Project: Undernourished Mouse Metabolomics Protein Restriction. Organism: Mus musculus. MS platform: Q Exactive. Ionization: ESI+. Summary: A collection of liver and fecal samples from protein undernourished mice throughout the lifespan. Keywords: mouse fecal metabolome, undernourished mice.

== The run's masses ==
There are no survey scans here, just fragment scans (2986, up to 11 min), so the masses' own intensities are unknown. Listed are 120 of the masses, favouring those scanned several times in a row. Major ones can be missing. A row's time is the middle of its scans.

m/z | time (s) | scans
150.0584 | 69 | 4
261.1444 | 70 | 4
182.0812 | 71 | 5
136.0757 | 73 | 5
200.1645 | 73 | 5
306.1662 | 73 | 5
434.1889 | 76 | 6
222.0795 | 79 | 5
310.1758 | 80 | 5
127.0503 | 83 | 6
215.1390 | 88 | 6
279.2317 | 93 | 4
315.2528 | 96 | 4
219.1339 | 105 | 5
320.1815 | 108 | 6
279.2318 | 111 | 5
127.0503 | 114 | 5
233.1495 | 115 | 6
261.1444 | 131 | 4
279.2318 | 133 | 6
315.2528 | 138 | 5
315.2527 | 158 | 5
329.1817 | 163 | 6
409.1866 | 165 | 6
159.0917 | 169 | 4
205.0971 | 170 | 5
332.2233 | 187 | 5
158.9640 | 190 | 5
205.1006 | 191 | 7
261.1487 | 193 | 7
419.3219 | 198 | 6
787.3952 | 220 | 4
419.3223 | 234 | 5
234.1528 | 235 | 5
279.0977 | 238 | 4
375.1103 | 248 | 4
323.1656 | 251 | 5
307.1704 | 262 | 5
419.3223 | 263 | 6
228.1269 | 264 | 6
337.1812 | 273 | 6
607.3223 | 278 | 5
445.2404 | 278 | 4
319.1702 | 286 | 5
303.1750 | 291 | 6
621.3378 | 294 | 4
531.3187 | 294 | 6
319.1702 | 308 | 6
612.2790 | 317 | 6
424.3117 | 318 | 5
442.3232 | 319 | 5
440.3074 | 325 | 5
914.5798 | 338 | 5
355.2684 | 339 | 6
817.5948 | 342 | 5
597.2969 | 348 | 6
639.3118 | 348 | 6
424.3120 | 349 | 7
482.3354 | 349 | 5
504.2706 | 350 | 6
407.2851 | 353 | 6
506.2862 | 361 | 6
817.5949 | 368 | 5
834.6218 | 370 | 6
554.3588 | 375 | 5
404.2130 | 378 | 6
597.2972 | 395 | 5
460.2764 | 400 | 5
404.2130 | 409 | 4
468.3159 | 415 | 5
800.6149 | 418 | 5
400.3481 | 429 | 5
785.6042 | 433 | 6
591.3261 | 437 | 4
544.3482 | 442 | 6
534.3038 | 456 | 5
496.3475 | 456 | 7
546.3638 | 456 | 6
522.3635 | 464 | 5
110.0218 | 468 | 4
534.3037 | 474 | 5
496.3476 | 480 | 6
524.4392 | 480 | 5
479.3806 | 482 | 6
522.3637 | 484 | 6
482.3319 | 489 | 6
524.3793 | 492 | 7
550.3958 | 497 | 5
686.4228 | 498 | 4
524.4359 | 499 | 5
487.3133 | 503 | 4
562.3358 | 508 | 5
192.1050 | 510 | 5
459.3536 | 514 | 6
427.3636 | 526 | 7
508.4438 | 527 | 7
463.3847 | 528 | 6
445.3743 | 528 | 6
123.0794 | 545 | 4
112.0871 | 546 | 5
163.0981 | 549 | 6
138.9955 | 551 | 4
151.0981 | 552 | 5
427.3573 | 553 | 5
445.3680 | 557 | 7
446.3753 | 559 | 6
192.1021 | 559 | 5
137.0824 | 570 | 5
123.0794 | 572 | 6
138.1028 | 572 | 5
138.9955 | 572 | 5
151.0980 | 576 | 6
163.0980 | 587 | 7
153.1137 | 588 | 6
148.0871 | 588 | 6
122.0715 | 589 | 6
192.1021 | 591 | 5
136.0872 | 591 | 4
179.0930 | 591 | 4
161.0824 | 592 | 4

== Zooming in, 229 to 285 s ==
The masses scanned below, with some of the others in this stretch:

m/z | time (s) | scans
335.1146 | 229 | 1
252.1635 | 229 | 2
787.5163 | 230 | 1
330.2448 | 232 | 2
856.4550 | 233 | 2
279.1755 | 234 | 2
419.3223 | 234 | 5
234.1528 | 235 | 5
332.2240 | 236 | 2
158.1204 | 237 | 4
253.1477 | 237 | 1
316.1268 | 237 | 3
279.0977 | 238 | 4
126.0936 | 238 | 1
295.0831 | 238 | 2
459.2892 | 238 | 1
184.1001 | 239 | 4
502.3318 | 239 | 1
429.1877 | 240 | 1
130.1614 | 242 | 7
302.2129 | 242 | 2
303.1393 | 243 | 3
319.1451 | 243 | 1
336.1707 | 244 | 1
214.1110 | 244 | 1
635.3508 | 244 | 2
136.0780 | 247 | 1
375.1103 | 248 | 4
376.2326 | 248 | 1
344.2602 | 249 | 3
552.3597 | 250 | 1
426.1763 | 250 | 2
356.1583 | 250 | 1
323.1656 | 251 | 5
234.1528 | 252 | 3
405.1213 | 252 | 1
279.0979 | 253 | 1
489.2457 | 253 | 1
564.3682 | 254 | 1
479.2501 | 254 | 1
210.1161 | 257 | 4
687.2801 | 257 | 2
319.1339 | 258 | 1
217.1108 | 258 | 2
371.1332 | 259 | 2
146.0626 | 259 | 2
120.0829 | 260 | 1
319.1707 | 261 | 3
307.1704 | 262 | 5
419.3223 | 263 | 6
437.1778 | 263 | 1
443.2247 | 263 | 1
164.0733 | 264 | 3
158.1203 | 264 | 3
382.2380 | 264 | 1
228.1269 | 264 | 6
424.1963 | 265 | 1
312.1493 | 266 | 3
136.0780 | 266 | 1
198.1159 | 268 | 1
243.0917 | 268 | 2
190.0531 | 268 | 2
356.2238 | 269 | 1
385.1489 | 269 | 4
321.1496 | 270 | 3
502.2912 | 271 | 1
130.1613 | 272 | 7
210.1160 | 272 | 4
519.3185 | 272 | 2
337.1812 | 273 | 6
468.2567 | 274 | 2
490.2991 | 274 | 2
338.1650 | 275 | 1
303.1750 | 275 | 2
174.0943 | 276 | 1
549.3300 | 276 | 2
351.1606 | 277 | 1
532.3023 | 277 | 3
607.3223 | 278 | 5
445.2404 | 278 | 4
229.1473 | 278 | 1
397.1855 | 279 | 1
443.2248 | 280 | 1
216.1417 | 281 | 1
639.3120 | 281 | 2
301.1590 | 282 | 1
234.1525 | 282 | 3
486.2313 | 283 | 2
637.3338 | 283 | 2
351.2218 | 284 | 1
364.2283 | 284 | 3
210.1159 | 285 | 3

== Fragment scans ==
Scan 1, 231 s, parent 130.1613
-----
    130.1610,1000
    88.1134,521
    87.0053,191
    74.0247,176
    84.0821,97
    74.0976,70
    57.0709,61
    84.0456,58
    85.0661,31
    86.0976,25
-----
Losses from the precursor: C3H6 to 88.1134, C4H8 to 74.0976.

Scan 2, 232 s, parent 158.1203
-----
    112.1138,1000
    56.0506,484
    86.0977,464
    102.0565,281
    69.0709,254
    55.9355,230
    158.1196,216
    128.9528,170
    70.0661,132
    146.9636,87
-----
Losses from the precursor: CH2O2 to 112.1138, C4H8 to 102.0565.

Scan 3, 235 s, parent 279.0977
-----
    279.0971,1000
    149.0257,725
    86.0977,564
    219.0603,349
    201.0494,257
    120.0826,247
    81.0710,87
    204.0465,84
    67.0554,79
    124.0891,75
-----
Best ion formula, uncertain: C13H15N2O5+. The call may need more than this one scan.

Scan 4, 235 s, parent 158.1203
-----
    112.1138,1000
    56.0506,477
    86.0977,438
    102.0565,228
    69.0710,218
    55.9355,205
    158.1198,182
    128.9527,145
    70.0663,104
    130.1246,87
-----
Losses from the precursor: CH2O2 to 112.1138, C4H8 to 102.0565.

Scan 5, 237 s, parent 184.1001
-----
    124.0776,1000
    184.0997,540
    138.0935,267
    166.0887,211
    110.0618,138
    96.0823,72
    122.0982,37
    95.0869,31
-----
Losses from the precursor: H2O to 166.0887, CH2O2 to 138.0935.

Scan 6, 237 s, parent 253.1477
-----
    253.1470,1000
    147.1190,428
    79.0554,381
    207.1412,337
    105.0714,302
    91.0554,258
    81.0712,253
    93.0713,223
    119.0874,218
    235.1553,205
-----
Losses from the precursor: CH2O2 to 207.1412.

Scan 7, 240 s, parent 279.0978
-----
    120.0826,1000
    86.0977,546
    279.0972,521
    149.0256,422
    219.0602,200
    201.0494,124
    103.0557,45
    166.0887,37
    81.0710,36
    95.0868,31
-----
Best ion formula, uncertain: C13H15N2O5+. The call may need more than this one scan.

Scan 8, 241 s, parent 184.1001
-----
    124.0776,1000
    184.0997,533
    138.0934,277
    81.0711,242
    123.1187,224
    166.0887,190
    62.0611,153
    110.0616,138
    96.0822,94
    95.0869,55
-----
Losses from the precursor: H2O to 166.0887, CH2O2 to 138.0934.

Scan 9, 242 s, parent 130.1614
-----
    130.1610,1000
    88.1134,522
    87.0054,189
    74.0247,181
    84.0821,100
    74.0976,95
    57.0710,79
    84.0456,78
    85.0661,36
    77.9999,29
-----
Losses from the precursor: C3H6 to 88.1134, C4H8 to 74.0976.

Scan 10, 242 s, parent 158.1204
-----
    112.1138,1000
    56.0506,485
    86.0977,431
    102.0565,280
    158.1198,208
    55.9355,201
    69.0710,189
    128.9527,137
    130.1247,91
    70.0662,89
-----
Losses from the precursor: CH2O2 to 112.1138, C4H8 to 102.0565.

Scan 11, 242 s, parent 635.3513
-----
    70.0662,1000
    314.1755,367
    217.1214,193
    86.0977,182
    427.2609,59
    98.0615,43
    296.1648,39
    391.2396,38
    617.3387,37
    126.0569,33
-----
Best ion formula, uncertain: C31H52N2NaO10+. This ion alone may not settle the call.

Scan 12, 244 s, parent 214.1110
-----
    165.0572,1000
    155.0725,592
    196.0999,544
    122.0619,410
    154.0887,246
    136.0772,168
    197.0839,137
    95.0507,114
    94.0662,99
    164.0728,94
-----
Losses from the precursor: NH3 to 197.0839, H2O to 196.0999, C2H4O2 to 154.0887.

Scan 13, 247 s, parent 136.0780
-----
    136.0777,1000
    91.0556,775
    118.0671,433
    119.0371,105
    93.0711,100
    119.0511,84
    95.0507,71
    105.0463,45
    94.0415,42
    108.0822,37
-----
Losses from the precursor: NH3 to 119.0511, H2O to 118.0671, HNCO to 93.0711, CH3NO to 91.0556.

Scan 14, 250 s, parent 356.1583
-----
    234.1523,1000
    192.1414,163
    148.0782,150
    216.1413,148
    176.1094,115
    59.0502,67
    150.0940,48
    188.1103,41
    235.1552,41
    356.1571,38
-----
Ion formula C17H23N3NaO4+; adduct and structure open. This ion alone may not settle the call. Some main peaks are unassigned, so the spectrum may be mixed.

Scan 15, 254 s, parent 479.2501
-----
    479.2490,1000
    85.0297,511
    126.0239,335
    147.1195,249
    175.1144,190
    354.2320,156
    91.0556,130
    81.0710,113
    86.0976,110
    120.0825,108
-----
Best ion formula, uncertain: C23H35N4O7+. The call may need more than this one scan.

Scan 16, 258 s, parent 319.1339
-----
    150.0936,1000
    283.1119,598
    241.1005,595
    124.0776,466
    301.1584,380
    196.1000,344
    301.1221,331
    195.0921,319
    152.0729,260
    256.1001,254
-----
Losses from the precursor: H2O to 301.1221, 2 H2O to 283.1119.

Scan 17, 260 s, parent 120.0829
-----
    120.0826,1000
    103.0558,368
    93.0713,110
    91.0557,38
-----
Losses from the precursor: NH3 to 103.0558, HCN to 93.0713.

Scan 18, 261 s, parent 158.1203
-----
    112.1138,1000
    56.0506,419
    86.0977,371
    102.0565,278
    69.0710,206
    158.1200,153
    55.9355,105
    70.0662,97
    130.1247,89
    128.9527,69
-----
Losses from the precursor: CH2O2 to 112.1138, C4H8 to 102.0565.

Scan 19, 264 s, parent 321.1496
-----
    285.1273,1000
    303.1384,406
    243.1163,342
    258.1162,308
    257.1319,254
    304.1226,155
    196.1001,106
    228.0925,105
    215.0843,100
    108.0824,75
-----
Losses from the precursor: H2O to 303.1384, 2 H2O to 285.1273. Tentative formulas, best first: C21H21O3+, score 0.74. Under C21H21O3+: assigned ions: 303.1384 C21H19O2+, 285.1273 C21H17O+, 257.1319 C20H17+, 243.1163 C19H15+.

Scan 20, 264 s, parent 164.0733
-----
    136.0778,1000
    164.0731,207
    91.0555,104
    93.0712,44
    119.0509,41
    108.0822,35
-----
Best ion formula, uncertain: C6H14NO2S+. This ion alone may not settle the call.

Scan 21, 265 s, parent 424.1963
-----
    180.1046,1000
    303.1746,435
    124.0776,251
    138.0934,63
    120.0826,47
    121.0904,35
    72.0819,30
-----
Best ion formula, uncertain: C21H30NO8+. A better scan would help confirm this. Some main peaks are unassigned, so the spectrum may be mixed.

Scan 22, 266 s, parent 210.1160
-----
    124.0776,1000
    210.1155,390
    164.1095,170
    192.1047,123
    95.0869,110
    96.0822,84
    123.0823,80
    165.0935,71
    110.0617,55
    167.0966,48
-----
Losses from the precursor: H2O to 192.1047, CH2O2 to 164.1095.

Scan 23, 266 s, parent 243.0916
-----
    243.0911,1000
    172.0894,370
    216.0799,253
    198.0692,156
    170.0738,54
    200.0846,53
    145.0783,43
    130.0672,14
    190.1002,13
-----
Losses from the precursor: HCN to 216.0799, HNCO to 200.0846, CH3NO to 198.0692.

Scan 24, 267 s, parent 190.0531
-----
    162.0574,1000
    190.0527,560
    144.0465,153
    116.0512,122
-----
Best ion formula, uncertain: C7H12NO3S+. The call may need more than this one scan. (p = 0.84).
Structure candidates for C7H11NO3S [M+H]+, most likely first:
- 0.08 CC(NC1CCSC1=O)C(=O)O
- 0.07 CC1(C)SCC(C(=O)O)N1C=O
- 0.04 3-[formyl(methyl)amino]thiolane-3-carboxylic acid, CN(C=O)C1(C(=O)O)CCSC1
- 0.03 3-formyl-5,5-dimethyl-1,3-thiazolidine-4-carboxylic acid, CC1(C)SCN(C=O)C1C(=O)O
- 0.03 6,6-dimethyl-5-oxothiomorpholine-3-carboxylic acid, CC1(C)SCC(C(=O)O)NC1=O
- 0.75 other
Fragment ions:
- 162.0574 = C6H12NO2S+ loss of CO
- 190.0527 = C7H12NO3S+ (precursor)

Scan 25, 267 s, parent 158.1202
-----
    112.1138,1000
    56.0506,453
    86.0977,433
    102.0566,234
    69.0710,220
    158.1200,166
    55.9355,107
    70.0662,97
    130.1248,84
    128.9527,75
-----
Losses from the precursor: CH2O2 to 112.1138, C4H8 to 102.0566.

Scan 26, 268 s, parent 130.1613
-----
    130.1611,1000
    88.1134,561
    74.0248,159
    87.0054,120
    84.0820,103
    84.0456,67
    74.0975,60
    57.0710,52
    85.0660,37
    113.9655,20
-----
Losses from the precursor: C3H6 to 88.1134, C4H8 to 74.0975.

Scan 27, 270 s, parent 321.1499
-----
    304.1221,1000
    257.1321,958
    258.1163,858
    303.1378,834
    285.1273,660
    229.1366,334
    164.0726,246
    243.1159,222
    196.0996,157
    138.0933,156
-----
Losses from the precursor: NH3 to 304.1221.

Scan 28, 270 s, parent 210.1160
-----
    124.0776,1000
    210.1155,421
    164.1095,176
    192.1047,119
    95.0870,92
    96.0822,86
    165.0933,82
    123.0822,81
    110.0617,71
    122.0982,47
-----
Losses from the precursor: H2O to 192.1047, CH2O2 to 164.1095.

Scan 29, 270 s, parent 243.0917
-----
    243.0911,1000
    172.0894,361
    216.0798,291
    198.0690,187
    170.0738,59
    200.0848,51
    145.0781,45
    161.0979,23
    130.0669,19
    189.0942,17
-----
Losses from the precursor: HCN to 216.0798, HNCO to 200.0848, CH3NO to 198.0690.

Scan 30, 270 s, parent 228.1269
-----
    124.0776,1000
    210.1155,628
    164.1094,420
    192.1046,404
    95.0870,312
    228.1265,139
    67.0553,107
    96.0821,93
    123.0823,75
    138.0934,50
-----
Losses from the precursor: H2O to 210.1155, 2 H2O to 192.1046.

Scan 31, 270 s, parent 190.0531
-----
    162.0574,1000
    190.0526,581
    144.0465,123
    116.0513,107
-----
Likely formula C7H11NO3S ([M+H]+, ion C7H12NO3S+). A better scan would help confirm this. (p = 0.85).
Structure candidates for C7H11NO3S [M+H]+, most likely first:
- 0.14 CC(NC1CCSC1=O)C(=O)O
- 0.86 other
Fragment ions:
- 162.0574 = C6H12NO2S+ loss of CO
- 190.0526 = C7H12NO3S+ (precursor)

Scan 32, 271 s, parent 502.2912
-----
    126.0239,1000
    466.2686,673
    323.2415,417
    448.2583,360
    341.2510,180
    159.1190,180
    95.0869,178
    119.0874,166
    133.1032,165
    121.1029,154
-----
Best ion formula, uncertain: C27H40N3O6+. Some main peaks are unassigned, so the spectrum may be mixed.

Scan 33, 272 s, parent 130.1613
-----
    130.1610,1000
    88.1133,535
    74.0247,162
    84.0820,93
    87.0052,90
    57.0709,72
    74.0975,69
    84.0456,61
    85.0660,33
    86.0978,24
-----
Losses from the precursor: C3H6 to 88.1133, C4H8 to 74.0975.

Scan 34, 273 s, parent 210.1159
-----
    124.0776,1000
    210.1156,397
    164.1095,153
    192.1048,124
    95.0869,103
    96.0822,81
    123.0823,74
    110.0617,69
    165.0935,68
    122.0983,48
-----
Losses from the precursor: H2O to 192.1048, CH2O2 to 164.1095.

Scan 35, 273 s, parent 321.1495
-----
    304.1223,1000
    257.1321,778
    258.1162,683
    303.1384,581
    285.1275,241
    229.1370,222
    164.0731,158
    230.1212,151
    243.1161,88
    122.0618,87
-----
Losses from the precursor: NH3 to 304.1223, H2O to 303.1384, 2 H2O to 285.1275, CH2O2 + H2O to 257.1321.

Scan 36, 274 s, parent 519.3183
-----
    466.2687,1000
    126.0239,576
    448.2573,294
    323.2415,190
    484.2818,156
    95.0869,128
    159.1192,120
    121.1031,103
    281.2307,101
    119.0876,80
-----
Likely formula C27H42N4O6 ([M+H]+, ion C27H43N4O6+). (p = 0.85). Class: Polypeptides. A better scan would help confirm this.
Fragment ions:
- 448.2573 = C24H36N2O6+•
- 466.2687 = C27H36N3O4+ loss of 2 H2O + NH3
- 484.2818 = C27H38N3O5+ loss of H2O + NH3

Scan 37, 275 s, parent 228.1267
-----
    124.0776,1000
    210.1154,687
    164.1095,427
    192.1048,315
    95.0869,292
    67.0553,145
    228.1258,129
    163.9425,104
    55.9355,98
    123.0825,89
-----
Losses from the precursor: H2O to 210.1154, 2 H2O to 192.1048, CH2O2 + H2O to 164.1095.

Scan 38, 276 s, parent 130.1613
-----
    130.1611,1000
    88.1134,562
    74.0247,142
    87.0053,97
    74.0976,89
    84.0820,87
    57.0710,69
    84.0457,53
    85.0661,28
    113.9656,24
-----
Losses from the precursor: C3H6 to 88.1134, C4H8 to 74.0976.

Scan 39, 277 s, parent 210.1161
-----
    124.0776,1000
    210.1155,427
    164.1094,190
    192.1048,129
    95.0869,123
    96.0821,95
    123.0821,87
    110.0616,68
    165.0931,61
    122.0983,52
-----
Losses from the precursor: H2O to 192.1048, CH2O2 to 164.1094.

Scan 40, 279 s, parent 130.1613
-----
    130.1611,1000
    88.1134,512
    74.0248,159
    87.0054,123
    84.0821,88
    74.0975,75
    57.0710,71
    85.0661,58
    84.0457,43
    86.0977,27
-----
Losses from the precursor: C3H6 to 88.1134, C4H8 to 74.0975.

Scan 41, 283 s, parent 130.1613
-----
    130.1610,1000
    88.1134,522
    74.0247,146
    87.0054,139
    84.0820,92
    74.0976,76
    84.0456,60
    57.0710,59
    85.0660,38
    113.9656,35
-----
Losses from the precursor: C3H6 to 88.1134, C4H8 to 74.0976.

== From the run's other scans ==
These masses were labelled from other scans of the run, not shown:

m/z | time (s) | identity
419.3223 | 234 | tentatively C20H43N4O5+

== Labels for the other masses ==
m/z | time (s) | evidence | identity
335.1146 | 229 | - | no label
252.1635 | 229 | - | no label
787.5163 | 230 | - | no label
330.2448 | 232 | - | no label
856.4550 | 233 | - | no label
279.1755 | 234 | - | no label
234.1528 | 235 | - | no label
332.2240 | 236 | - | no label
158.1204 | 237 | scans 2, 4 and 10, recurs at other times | no label (perhaps background, or a peak's tail)
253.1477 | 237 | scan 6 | no label
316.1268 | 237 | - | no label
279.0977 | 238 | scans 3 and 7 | tentatively C13H15N2O5+
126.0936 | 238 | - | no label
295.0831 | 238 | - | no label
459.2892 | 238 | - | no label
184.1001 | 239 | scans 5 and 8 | no label
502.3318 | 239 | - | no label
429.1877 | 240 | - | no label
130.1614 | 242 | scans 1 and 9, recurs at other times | no label (perhaps background, or a peak's tail)
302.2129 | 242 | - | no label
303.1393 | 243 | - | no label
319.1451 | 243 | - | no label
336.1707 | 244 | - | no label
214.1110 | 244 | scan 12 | no label
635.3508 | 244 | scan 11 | tentatively C31H52N2NaO10+
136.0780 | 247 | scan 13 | no label
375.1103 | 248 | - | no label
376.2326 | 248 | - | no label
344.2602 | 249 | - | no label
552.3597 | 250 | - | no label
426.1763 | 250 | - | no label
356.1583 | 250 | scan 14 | probably C17H23N3NaO4+ (the spectrum may be mixed)
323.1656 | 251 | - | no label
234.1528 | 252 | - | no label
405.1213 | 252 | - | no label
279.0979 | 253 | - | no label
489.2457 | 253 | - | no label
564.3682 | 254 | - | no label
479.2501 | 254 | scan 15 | tentatively C23H35N4O7+
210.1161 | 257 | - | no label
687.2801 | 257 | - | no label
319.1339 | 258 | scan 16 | no label
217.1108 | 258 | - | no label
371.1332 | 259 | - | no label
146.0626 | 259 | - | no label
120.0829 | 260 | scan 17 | no label
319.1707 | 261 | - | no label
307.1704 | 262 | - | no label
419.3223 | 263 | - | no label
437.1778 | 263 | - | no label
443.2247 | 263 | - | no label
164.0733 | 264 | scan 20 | tentatively C6H14NO2S+
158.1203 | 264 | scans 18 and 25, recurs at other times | no label (perhaps background, or a peak's tail)
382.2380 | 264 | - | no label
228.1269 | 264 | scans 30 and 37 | no label
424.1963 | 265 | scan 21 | tentatively C21H30NO8+ (the spectrum may be mixed)
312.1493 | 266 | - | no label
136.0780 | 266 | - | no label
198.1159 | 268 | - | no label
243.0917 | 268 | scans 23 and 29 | no label
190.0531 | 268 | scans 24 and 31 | probably C7H11NO3S [M+H]+
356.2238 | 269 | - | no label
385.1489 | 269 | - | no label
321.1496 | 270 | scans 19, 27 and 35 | no label
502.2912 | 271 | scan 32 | tentatively C27H40N3O6+ (the spectrum may be mixed)
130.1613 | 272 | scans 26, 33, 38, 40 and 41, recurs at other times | no label (perhaps background, or a peak's tail)
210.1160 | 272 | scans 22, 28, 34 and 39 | no label
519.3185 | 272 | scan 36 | probably C27H42N4O6 [M+H]+
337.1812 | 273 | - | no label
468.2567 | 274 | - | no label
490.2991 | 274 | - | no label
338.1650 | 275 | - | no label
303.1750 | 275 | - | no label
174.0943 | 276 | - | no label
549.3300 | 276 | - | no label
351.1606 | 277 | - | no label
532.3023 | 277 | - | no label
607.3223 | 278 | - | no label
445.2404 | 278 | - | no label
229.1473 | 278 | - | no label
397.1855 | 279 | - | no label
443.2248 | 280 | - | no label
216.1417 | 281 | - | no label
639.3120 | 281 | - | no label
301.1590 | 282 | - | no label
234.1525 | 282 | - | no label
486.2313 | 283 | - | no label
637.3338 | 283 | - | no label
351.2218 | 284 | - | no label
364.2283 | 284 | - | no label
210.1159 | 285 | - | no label